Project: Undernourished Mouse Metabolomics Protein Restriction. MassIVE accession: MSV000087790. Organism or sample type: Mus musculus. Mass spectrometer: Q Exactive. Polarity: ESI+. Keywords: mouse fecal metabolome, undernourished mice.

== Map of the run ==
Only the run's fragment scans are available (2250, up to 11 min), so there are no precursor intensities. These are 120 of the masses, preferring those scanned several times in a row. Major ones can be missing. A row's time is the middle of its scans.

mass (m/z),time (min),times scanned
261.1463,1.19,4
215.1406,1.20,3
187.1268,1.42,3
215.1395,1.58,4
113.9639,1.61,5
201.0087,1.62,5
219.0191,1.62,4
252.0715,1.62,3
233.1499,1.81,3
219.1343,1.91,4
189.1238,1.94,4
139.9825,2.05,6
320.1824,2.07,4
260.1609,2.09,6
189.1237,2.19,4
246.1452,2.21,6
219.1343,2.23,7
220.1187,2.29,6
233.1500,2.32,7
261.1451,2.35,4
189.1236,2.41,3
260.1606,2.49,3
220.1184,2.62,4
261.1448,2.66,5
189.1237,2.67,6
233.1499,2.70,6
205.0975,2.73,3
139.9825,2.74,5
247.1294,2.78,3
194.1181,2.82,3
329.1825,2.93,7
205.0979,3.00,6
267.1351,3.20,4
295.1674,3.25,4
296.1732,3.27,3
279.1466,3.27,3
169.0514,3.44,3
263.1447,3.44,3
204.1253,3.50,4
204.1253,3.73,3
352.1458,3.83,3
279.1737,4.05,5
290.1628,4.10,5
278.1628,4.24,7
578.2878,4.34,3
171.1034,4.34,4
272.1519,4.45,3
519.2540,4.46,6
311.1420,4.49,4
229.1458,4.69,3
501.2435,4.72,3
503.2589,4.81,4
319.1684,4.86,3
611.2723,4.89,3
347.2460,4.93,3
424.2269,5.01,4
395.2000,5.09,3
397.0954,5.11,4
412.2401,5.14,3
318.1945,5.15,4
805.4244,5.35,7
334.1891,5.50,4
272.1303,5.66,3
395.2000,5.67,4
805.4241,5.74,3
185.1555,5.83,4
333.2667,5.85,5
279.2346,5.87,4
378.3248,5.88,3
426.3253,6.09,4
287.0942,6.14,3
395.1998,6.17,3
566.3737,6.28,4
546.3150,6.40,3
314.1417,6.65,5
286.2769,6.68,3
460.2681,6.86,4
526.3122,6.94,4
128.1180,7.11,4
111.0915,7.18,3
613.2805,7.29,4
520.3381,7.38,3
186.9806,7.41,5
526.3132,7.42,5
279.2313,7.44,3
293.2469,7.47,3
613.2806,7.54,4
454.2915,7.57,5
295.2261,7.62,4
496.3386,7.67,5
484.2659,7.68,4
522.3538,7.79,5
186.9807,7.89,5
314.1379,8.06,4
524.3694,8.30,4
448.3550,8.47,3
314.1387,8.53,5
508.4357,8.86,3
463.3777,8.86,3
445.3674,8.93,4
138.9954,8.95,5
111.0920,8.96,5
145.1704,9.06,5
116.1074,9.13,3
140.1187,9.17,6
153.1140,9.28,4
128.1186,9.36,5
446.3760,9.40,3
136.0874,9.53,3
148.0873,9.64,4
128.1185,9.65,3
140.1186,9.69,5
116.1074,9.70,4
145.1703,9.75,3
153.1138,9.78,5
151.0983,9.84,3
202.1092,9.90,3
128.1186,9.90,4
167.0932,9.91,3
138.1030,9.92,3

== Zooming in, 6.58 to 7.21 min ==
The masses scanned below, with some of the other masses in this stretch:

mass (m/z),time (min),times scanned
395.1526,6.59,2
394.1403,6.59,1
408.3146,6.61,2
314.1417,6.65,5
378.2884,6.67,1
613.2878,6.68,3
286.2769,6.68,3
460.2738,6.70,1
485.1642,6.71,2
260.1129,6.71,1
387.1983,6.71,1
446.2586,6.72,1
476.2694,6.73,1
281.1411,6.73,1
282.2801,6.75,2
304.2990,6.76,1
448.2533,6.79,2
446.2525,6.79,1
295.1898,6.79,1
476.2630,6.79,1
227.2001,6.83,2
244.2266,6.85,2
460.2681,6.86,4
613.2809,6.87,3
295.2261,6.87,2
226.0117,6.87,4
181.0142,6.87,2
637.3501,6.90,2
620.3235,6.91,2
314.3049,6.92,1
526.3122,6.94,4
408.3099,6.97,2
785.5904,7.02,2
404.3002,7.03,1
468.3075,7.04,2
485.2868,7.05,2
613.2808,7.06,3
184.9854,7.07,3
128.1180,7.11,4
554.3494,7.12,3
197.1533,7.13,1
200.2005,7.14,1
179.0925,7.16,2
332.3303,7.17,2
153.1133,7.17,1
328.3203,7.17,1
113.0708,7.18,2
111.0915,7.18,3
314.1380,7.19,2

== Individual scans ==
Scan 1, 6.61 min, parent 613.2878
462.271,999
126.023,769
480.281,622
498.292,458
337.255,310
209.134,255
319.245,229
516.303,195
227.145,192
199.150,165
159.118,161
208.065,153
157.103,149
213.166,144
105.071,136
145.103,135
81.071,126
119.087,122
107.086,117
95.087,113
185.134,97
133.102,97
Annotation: [M+NH4]+ of C26H45NO10S2; a weak lead is 3-Sulfocholyltaurine, CC(CCC(=O)NCCS(=O)(=O)O)C1CCC2C3C(O)CC4CC(OS(=O)(=O)O)CCC4(C)C3CC(O)C12C or something close to it. Class: Steroids and steroid derivatives.
Peak formulas, by exact mass:
  81.071: C6H9+
  95.087: C7H11+
  105.071: C8H9+
  107.086: C8H11+
  119.087: C9H11+
  126.023: C2H8NO3S+
  133.102: C10H13+
  157.103: C12H13+
  159.118: C12H15+
  208.065: C7H14NO4S+
  498.292: C23H48NO6S2+
  516.303: C26H46NO7S+ loss of H3NO3S
Chance of each structure for C26H45NO10S2 [M+NH4]+:
  3-Sulfocholyltaurine, CC(CCC(=O)NCCS(=O)(=O)O)C1CCC2C3C(O)CC4CC(OS(=O)(=O)O)CCC4(C)C3CC(O)C12C, p=0.26
  CC(CCC(=O)NCCS(=O)(=O)O)C1CCC2C3C(OS(=O)(=O)O)CC4CC(O)CCC4(C)C3CC(O)C12C, p=0.16
  not listed, p=0.58

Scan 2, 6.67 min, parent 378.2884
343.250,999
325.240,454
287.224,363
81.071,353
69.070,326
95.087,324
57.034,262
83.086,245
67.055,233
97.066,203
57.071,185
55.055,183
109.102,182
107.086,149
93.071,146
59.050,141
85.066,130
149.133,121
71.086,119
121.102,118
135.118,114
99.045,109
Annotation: Tentatively the lipid MG 16:1;O2 (C19H36O6, [M+NH4]+).
Peak formulas, by exact mass:
  55.055: C4H7+
  57.034: C3H5O+
  57.071: C4H9+
  59.050: C3H7O+
  67.055: C5H7+
  69.070: C5H9+
  71.086: C5H11+
  81.071: C6H9+
  83.086: C6H11+
  85.066: C5H9O+
  93.071: C7H9+
  95.087: C7H11+
  97.066: C6H9O+
  99.045: C5H7O2+
  107.086: C8H11+
  109.102: C8H13+
  121.102: C9H13+
  135.118: C10H15+
  149.133: C11H17+
  287.224: C16H31O4+ loss of C3H9NO2
  325.240: C19H33O4+ loss of 2 H2O + NH3
  343.250: C19H35O5+ loss of H2O + NH3

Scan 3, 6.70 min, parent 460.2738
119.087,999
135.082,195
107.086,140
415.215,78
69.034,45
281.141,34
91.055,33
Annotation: Tentative composition C26H38NO6+. This scan alone may not settle the call.
Peak formulas, by exact mass:
  69.034: C4H5O+
  107.086: C8H11+
  119.087: C9H11+
  135.082: C9H11O+
  415.215: C24H31O6+ loss of C2H7N

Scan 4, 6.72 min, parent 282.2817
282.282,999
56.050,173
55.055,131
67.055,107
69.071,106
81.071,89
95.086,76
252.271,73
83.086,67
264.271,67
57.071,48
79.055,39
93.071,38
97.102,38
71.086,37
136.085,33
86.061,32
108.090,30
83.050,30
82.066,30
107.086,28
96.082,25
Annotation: Tentative composition C18H36NO+. This scan alone may not settle the call.
Peak formulas, by exact mass:
  55.055: C4H7+
  56.050: C3H6N+
  57.071: C4H9+
  67.055: C5H7+
  69.071: C5H9+
  71.086: C5H11+
  79.055: C6H7+
  81.071: C6H9+
  82.066: C5H8N+
  83.050: C5H7O+
  83.086: C6H11+
  86.061: C4H8NO+
  93.071: C7H9+
  95.086: C7H11+
  96.082: C6H10N+
  97.102: C7H13+
  107.086: C8H11+
  252.271: C17H34N+ loss of CH2O
  264.271: C18H34N+ loss of H2O
  282.282: precursor

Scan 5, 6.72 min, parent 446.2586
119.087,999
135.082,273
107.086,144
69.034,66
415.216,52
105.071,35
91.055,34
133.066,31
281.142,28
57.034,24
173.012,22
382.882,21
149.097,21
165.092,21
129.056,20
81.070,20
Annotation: Likely formula C25H32O6 ([M+NH4]+, ion C25H36NO6+). This scan alone may not settle the call.
Peak formulas, by exact mass:
  69.034: C4H5O+
  107.086: C8H11+
  119.087: C9H11+
  135.082: C9H11O+
  415.216: C24H31O6+ loss of CH5N
Chance of each structure for C25H32O6 [M+NH4]+:
  Cc1ccc(C2OC(C(O)CO)C3OC(c4ccc(C)c(C)c4)OC(C)C3O2)cc1C, p=0.11
  Cc1ccc(C2OC3COC(c4ccc(C(C)C)cc4)OC3C(C(O)CO)O2)cc1C, p=0.07
  Cc1ccc(C2OCC3OC(c4ccc(C(C)C)cc4)OC(C(O)CO)C3O2)cc1C, p=0.04
  not listed, p=0.78

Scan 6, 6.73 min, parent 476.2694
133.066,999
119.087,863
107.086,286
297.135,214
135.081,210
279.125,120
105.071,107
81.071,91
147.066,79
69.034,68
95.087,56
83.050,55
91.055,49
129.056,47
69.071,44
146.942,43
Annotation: Tentative composition C26H38NO7+. This scan alone may not settle the call.
Peak formulas, by exact mass:
  69.034: C4H5O+
  69.071: C5H9+
  81.071: C6H9+
  83.050: C5H7O+
  91.055: C7H7+
  95.087: C7H11+
  105.071: C8H9+
  107.086: C8H11+
  119.087: C9H11+
  129.056: C6H9O3+
  133.066: C9H9O+
  135.081: C9H11O+
  147.066: C6H11O4+
  279.125: C15H19O5+
  297.135: C15H21O6+

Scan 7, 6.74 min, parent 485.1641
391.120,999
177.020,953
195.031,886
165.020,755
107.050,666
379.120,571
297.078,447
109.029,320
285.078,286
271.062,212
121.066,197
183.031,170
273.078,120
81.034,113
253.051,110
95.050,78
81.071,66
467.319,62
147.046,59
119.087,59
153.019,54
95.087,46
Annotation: Likely formula C29H24O7 ([M+H]+, ion C29H25O7+). This scan alone may not settle the call.
Peak formulas, by exact mass:
  81.034: C5H5O+
  81.071: C6H9+
  95.050: C6H7O+
  95.087: C7H11+
  107.050: C7H7O+
  109.029: C6H5O2+
  119.087: C9H11+
  121.066: C8H9O+
  147.046: C9H7O2+
  153.019: C7H5O4+
  165.020: C8H5O4+
  177.020: C9H5O4+
  183.031: C8H7O5+
  195.031: C9H7O5+
  253.051: C15H9O4+
  271.062: C15H11O5+
  273.078: C15H13O5+
  285.078: C16H13O5+
  297.078: C17H13O5+
  379.120: C22H19O6+
  391.120: C23H19O6+ loss of C6H6O

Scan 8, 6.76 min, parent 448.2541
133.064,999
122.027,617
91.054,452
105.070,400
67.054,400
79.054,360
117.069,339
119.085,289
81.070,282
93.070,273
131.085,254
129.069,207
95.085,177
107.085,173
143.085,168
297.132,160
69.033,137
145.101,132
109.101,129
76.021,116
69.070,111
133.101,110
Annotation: Tentative composition C25H38NO4S+.
Peak formulas, by exact mass:
  67.054: C5H7+
  69.033: C4H5O+
  69.070: C5H9+
  76.021: C2H6NS+
  79.054: C6H7+
  81.070: C6H9+
  91.054: C7H7+
  93.070: C7H9+
  95.085: C7H11+
  105.070: C8H9+
  107.085: C8H11+
  109.101: C8H13+
  117.069: C9H9+
  119.085: C9H11+
  122.027: C3H8NO2S+
  129.069: C10H9+
  131.085: C10H11+
  133.064: C9H9O+
  133.101: C10H13+
  143.085: C11H11+
  145.101: C11H13+

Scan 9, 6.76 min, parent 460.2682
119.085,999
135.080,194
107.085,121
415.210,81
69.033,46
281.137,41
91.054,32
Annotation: Tentative composition C26H38NO6+. This scan alone may not settle the call.
Peak formulas, by exact mass:
  69.033: C4H5O+
  107.085: C8H11+
  119.085: C9H11+
  135.080: C9H11O+
  281.137: C15H21O5+
  415.210: C24H31O6+ loss of C2H7N

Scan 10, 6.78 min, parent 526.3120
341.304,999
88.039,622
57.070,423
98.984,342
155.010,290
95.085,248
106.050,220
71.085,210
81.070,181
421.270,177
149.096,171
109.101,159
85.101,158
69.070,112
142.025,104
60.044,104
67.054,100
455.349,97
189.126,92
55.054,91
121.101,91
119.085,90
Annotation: Tentatively the lipid LPS 18:0 (C24H48NO9P, [M+H]+). This scan alone may not settle the call.
Peak formulas, by exact mass:
  55.054: C4H7+
  57.070: C4H9+
  60.044: C2H6NO+
  67.054: C5H7+
  69.070: C5H9+
  71.085: C5H11+
  81.070: C6H9+
  85.101: C6H13+
  88.039: C3H6NO2+
  95.085: C7H11+
  98.984: H4O4P+
  106.050: C3H8NO3+
  109.101: C8H13+
  119.085: C9H11+
  121.101: C9H13+
  142.025: C2H9NO4P+
  149.096: C10H13O+
  155.010: C3H8O5P+
  189.126: C13H17O+
  341.304: C21H41O3+
  421.270: C21H42O6P+

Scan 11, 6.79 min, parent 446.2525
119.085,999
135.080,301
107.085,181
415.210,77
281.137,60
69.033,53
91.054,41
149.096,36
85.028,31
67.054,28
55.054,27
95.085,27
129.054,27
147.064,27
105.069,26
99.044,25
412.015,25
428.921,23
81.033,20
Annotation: Likely formula C25H32O6 ([M+NH4]+, ion C25H36NO6+).
Peak formulas, by exact mass:
  69.033: C4H5O+
  91.054: C7H7+
  107.085: C8H11+
  119.085: C9H11+
  135.080: C9H11O+
  281.137: C15H21O5+
  415.210: C24H31O6+ loss of CH5N
Chance of each structure for C25H32O6 [M+NH4]+:
  Cc1ccc(C2OC(C(O)CO)C3OC(c4ccc(C)c(C)c4)OC(C)C3O2)cc1C, p=0.13
  Cc1ccc(C2OC3COC(c4ccc(C(C)C)cc4)OC3C(C(O)CO)O2)cc1C, p=0.09
  Cc1ccc(C2OCC3OC(c4ccc(C(C)C)cc4)OC(C(O)CO)C3O2)cc1C, p=0.05
  not listed, p=0.73

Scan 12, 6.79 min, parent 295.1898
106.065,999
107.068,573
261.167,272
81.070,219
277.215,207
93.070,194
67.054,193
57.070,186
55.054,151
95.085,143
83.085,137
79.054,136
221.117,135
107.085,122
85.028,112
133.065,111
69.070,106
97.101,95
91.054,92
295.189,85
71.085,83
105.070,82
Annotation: Tentative composition C15H28NaO4+. This ion alone may not settle the call.

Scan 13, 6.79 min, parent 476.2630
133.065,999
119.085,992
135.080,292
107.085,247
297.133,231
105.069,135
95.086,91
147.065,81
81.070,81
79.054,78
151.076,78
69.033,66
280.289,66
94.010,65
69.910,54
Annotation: Tentative composition C26H38NO7+. This scan alone may not settle the call.
Peak formulas, by exact mass:
  69.033: C4H5O+
  79.054: C6H7+
  81.070: C6H9+
  95.086: C7H11+
  105.069: C8H9+
  107.085: C8H11+
  119.085: C9H11+
  133.065: C9H9O+
  135.080: C9H11O+
  147.065: C6H11O4+
  151.076: C9H11O2+
  297.133: C15H21O6+

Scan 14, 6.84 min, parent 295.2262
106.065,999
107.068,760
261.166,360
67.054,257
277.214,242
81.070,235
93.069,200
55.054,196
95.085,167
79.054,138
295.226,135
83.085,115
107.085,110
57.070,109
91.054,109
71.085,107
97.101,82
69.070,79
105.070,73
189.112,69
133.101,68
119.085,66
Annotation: Tentative composition C18H31O3+. This scan alone may not settle the call.

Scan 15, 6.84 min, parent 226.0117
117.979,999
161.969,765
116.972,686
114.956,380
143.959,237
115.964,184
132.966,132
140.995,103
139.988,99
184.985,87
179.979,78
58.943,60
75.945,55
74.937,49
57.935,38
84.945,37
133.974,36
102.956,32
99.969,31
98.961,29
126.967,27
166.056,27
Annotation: Reads as inorganic or metal-containing ion.

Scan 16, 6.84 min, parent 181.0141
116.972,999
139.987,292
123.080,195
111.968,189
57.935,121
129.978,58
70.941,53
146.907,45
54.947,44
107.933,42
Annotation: Reads as inorganic or metal-containing ion.

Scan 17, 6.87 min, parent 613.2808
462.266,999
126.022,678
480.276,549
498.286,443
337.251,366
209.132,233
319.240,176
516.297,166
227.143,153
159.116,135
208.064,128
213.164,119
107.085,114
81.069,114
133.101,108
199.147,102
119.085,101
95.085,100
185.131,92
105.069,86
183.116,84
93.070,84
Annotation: [M+NH4]+ of C26H45NO10S2; a weak lead is 3-Sulfocholyltaurine, CC(CCC(=O)NCCS(=O)(=O)O)C1CCC2C3C(O)CC4CC(OS(=O)(=O)O)CCC4(C)C3CC(O)C12C or something close to it. Class: Steroids and steroid derivatives.
Peak formulas, by exact mass:
  81.069: C6H9+
  93.070: C7H9+
  95.085: C7H11+
  105.069: C8H9+
  107.085: C8H11+
  119.085: C9H11+
  126.022: C2H8NO3S+
  133.101: C10H13+
  159.116: C12H15+
  183.116: C14H15+
  185.131: C14H17+
  199.147: C15H19+
  208.064: C7H14NO4S+
  213.164: C16H21+
  227.143: C16H19O+
  516.297: C26H46NO7S+ loss of H3NO3S
Chance of each structure for C26H45NO10S2 [M+NH4]+:
  3-Sulfocholyltaurine, CC(CCC(=O)NCCS(=O)(=O)O)C1CCC2C3C(O)CC4CC(OS(=O)(=O)O)CCC4(C)C3CC(O)C12C, p=0.26
  CC(CCC(=O)NCCS(=O)(=O)O)C1CCC2C3C(OS(=O)(=O)O)CC4CC(O)CCC4(C)C3CC(O)C12C, p=0.16
  not listed, p=0.58

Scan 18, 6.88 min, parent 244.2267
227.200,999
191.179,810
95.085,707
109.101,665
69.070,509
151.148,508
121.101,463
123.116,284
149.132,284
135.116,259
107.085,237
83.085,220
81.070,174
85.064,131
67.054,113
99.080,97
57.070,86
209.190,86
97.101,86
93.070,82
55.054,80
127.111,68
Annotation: Tentative composition C14H30NO2+. This ion alone may not settle the call.
Peak formulas, by exact mass:
  55.054: C4H7+
  57.070: C4H9+
  67.054: C5H7+
  69.070: C5H9+
  81.070: C6H9+
  83.085: C6H11+
  85.064: C5H9O+
  93.070: C7H9+
  95.085: C7H11+
  97.101: C7H13+
  99.080: C6H11O+
  107.085: C8H11+
  109.101: C8H13+
  121.101: C9H13+
  123.116: C9H15+
  127.111: C8H15O+
  149.132: C11H17+
  151.148: C11H19+
  191.179: C14H23+ loss of 2 H2O + NH3
  209.190: C14H25O+ loss of H2O + NH3
  227.200: C14H27O2+ loss of NH3

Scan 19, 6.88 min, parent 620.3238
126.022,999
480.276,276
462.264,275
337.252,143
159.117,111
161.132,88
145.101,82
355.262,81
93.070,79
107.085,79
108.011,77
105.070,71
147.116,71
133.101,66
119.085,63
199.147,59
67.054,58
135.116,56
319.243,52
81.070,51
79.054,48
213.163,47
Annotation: Likely formula C33H49NO8S ([M+H]+, ion C33H50NO8S+). Class: Steroids and steroid derivatives.
Peak formulas, by exact mass:
  67.054: C5H7+
  79.054: C6H7+
  81.070: C6H9+
  93.070: C7H9+
  105.070: C8H9+
  107.085: C8H11+
  108.011: C2H6NO2S+
  119.085: C9H11+
  126.022: C2H8NO3S+
  133.101: C10H13+
  135.116: C10H15+
  145.101: C11H13+
  147.116: C11H15+
  159.117: C12H15+
  161.132: C12H17+
  199.147: C15H19+
  213.163: C16H21+
  337.252: C24H33O+
  355.262: C24H35O2+
  462.264: C26H40NO4S+

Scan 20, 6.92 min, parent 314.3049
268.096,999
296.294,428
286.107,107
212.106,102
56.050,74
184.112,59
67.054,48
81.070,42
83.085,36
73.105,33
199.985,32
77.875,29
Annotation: Tentative composition C19H40NO2+. This scan alone may not settle the call. Some main peaks are unassigned, so the spectrum may be mixed.

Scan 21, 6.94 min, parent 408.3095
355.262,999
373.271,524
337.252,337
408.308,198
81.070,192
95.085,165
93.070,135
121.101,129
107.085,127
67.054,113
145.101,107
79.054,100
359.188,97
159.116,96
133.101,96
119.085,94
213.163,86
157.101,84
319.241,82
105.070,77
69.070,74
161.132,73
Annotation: Likely formula C24H38O4 ([M+NH4]+, ion C24H42NO4+).
Peak formulas, by exact mass:
  67.054: C5H7+
  69.070: C5H9+
  79.054: C6H7+
  81.070: C6H9+
  93.070: C7H9+
  95.085: C7H11+
  105.070: C8H9+
  107.085: C8H11+
  119.085: C9H11+
  121.101: C9H13+
  133.101: C10H13+
  145.101: C11H13+
  157.101: C12H13+
  159.116: C12H15+
  161.132: C12H17+
  213.163: C16H21+
  319.241: C24H31+
  337.252: C24H33O+
  355.262: C24H35O2+ loss of 2 H2O + NH3
  373.271: C24H37O3+ loss of H2O + NH3
  408.308: precursor
Chance of each structure for C24H38O4 [M+NH4]+:
  7alpha-hydroxy-3-oxo-5beta-cholan-24-oate, CC(CCC(=O)O)C1CCC2C3C(O)CC4CC(=O)CCC4(C)C3CCC12C, p=0.24
  12alpha-hydroxy-3-oxo-5beta-cholan-24-oate, CC(CCC(=O)O)C1CCC2C3CCC4CC(=O)CCC4(C)C3CC(O)C12C, p=0.22
  CC(CCC(=O)O)C1CCC2C3CC(=O)C4CC(O)CCC4(C)C3CCC12C, p=0.11
  1alpha-Hydroxy-3-oxo-5beta-cholan-24-oic Acid, CC(CCC(=O)O)C1CCC2C3CCC4CC(=O)CC(O)C4(C)C3CCC12C, p=0.04
  7-Ketoisodeoxycholic acid, CC(CCC(=O)O)C1CCC2C3C(=O)CC4CCCCC4(C)C3CC(O)C12C, p=0.04
  not listed, p=0.35

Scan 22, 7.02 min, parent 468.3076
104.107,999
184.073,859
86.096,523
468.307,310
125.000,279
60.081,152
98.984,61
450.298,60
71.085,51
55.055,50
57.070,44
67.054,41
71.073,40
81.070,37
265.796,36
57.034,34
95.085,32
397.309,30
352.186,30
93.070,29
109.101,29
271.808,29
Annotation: Tentative composition C22H47NO7P+. Class: Glycerophospholipids. This scan alone may not settle the call.
Peak formulas, by exact mass:
  55.055: C4H7+
  57.070: C4H9+
  60.081: C3H10N+
  67.054: C5H7+
  71.085: C5H11+
  86.096: C5H12N+
  98.984: H4O4P+
  104.107: C5H14NO+
  125.000: C2H6O4P+
  184.073: C5H15NO4P+
  450.298: C22H45NO6P+ loss of H2O
  468.307: precursor

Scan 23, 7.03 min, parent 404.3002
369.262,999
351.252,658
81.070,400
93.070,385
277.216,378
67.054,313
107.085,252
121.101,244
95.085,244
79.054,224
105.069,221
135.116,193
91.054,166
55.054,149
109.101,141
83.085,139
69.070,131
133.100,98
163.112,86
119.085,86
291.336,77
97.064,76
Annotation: Likely formula C21H38O6 ([M+NH4]+, ion C21H42NO6+). This scan alone may not settle the call.
Peak formulas, by exact mass:
  55.054: C4H7+
  67.054: C5H7+
  69.070: C5H9+
  79.054: C6H7+
  81.070: C6H9+
  83.085: C6H11+
  91.054: C7H7+
  93.070: C7H9+
  95.085: C7H11+
  97.064: C6H9O+
  105.069: C8H9+
  107.085: C8H11+
  109.101: C8H13+
  119.085: C9H11+
  121.101: C9H13+
  133.100: C10H13+
  135.116: C10H15+
  163.112: C11H15O+
  277.216: C18H29O2+
  351.252: C21H35O4+ loss of 2 H2O + NH3
  369.262: C21H37O5+ loss of H2O + NH3

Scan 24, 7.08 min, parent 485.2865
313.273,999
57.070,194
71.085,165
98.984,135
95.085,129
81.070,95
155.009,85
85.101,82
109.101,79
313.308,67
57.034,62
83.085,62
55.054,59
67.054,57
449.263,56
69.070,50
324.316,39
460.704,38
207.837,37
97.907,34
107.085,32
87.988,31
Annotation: Tentatively the lipid LPG 16:0 (C22H45O9P, [M+H]+). This scan alone may not settle the call.
Peak formulas, by exact mass:
  55.054: C4H7+
  57.034: C3H5O+
  57.070: C4H9+
  67.054: C5H7+
  69.070: C5H9+
  71.085: C5H11+
  81.070: C6H9+
  83.085: C6H11+
  85.101: C6H13+
  95.085: C7H11+
  98.984: H4O4P+
  109.101: C8H13+
  155.009: C3H8O5P+
  313.273: C19H37O3+
  313.308: C20H41O2+
  449.263: C22H42O7P+ loss of 2 H2O

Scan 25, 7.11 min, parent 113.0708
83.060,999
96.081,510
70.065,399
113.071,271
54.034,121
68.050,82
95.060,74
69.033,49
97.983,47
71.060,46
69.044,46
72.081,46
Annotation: Tentative composition C5H9N2O+. This scan alone may not settle the call.
Peak formulas, by exact mass:
  54.034: C3H4N+ loss of C2H5NO
  68.050: C4H6N+ loss of CH3NO
  69.033: C4H5O+ loss of CH4N2
  69.044: C3H5N2+ loss of C2H4O
  70.065: C4H8N+ loss of HNCO
  71.060: C3H7N2+ loss of C2H2O
  83.060: C4H7N2+ loss of CH2O
  95.060: C5H7N2+ loss of H2O
  113.071: precursor
Chance of each structure for C5H8N2O [M+H]+:
  2H-pyrimidin-1-ylmethanol, OCN1C=CC=NC1, p=0.13
  not listed, p=0.87

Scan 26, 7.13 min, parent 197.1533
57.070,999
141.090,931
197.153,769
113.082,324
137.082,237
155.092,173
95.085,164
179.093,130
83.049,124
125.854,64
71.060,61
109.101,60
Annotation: Tentative composition C12H21O2+. This scan alone may not settle the call.
Peak formulas, by exact mass:
  57.070: C4H9+
  83.049: C5H7O+
  95.085: C7H11+
  109.101: C8H13+ loss of C4H8O2
  141.090: C8H13O2+ loss of C4H8
  197.153: precursor
Chance of each structure for C12H20O2 [M+H]+:
  2-tert-butyl-5,5-dimethylcyclohexane-1,3-dione, CC1(C)CC(=O)C(C(C)(C)C)C(=O)C1, p=0.24
  5,5-dimethyl-3-(2-methylpropoxy)cyclohex-2-en-1-one, CC(C)COC1=CC(=O)CC(C)(C)C1, p=0.03
  not listed, p=0.73

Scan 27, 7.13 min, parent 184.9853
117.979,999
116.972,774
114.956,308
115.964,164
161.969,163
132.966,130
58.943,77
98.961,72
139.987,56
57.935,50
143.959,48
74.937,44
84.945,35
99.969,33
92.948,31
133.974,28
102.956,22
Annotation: Reads as inorganic or metal-containing ion.

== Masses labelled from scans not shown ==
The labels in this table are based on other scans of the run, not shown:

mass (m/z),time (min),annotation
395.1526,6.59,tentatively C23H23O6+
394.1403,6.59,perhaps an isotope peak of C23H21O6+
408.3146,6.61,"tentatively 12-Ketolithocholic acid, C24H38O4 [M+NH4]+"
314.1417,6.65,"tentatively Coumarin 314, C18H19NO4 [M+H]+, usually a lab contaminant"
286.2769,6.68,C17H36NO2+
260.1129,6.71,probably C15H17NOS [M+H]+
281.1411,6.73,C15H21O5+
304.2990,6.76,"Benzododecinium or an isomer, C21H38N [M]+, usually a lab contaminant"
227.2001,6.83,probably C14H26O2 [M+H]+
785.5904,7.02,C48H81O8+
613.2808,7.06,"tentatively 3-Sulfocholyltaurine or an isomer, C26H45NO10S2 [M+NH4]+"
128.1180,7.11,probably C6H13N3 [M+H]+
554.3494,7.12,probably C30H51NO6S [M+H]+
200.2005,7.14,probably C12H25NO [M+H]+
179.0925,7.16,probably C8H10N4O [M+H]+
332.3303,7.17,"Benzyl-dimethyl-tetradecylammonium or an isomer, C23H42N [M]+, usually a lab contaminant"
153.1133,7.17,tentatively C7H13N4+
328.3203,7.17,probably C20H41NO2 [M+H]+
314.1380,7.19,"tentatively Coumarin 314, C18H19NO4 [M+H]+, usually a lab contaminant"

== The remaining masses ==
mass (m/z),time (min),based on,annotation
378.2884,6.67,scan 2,"tentatively MG 16:1;O2, C19H36O6 [M+NH4]+"
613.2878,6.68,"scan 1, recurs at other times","tentatively 3-Sulfocholyltaurine or an isomer, C26H45NO10S2 [M+NH4]+ (perhaps background, or a peak's tail)"
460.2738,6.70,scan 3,tentatively C26H38NO6+
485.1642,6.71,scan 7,probably C29H24O7 [M+H]+
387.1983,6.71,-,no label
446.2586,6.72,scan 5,probably C25H32O6 [M+NH4]+
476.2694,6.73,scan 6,tentatively C26H38NO7+
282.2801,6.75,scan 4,tentatively C18H36NO+
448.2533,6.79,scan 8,tentatively C25H38NO4S+
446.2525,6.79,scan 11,probably C25H32O6 [M+NH4]+
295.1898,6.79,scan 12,tentatively C15H28NaO4+
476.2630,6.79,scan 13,tentatively C26H38NO7+
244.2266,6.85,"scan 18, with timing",probably [M+NH4]+ of the molecule that gives 227.2001 (C14H26O2)
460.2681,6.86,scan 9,tentatively C26H38NO6+
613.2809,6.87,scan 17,"tentatively 3-Sulfocholyltaurine or an isomer, C26H45NO10S2 [M+NH4]+"
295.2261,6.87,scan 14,tentatively C18H31O3+
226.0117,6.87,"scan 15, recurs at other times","probably an inorganic or metal-containing ion (perhaps background, or a peak's tail)"
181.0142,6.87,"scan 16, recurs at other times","probably an inorganic or metal-containing ion (perhaps background, or a peak's tail)"
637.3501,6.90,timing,probably [M+NH4]+ of the molecule that gives 620.3235 (C33H49NO8S)
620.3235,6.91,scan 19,probably C33H49NO8S [M+H]+
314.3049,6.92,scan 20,tentatively C19H40NO2+ (the spectrum may be mixed)
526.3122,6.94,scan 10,"tentatively LPS 18:0, C24H48NO9P [M+H]+"
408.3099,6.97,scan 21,probably C24H38O4 [M+NH4]+
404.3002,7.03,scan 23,probably C21H38O6 [M+NH4]+
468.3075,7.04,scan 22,tentatively C22H47NO7P+
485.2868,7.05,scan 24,"tentatively LPG 16:0, C22H45O9P [M+H]+"
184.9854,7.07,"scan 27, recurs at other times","probably an inorganic or metal-containing ion (perhaps background, or a peak's tail)"
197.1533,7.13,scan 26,tentatively C12H21O2+
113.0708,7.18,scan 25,tentatively C5H9N2O+
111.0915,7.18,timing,probably [M+H-NH3]+ of the molecule that gives 128.1180 (C6H13N3)

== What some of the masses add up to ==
- At 6.83 min, 2 masses probably come from one molecule, C14H26O2: 227.2001 [M+H]+ and 244.2266 [M+NH4]+.
- At 6.91 min, 2 masses probably come from one molecule, C33H49NO8S: 620.3235 [M+H]+ and 637.3501 [M+NH4]+.
- At 7.11 min, 2 masses probably come from one molecule, C6H13N3: 128.1180 [M+H]+ and 111.0915 [M+H-NH3]+.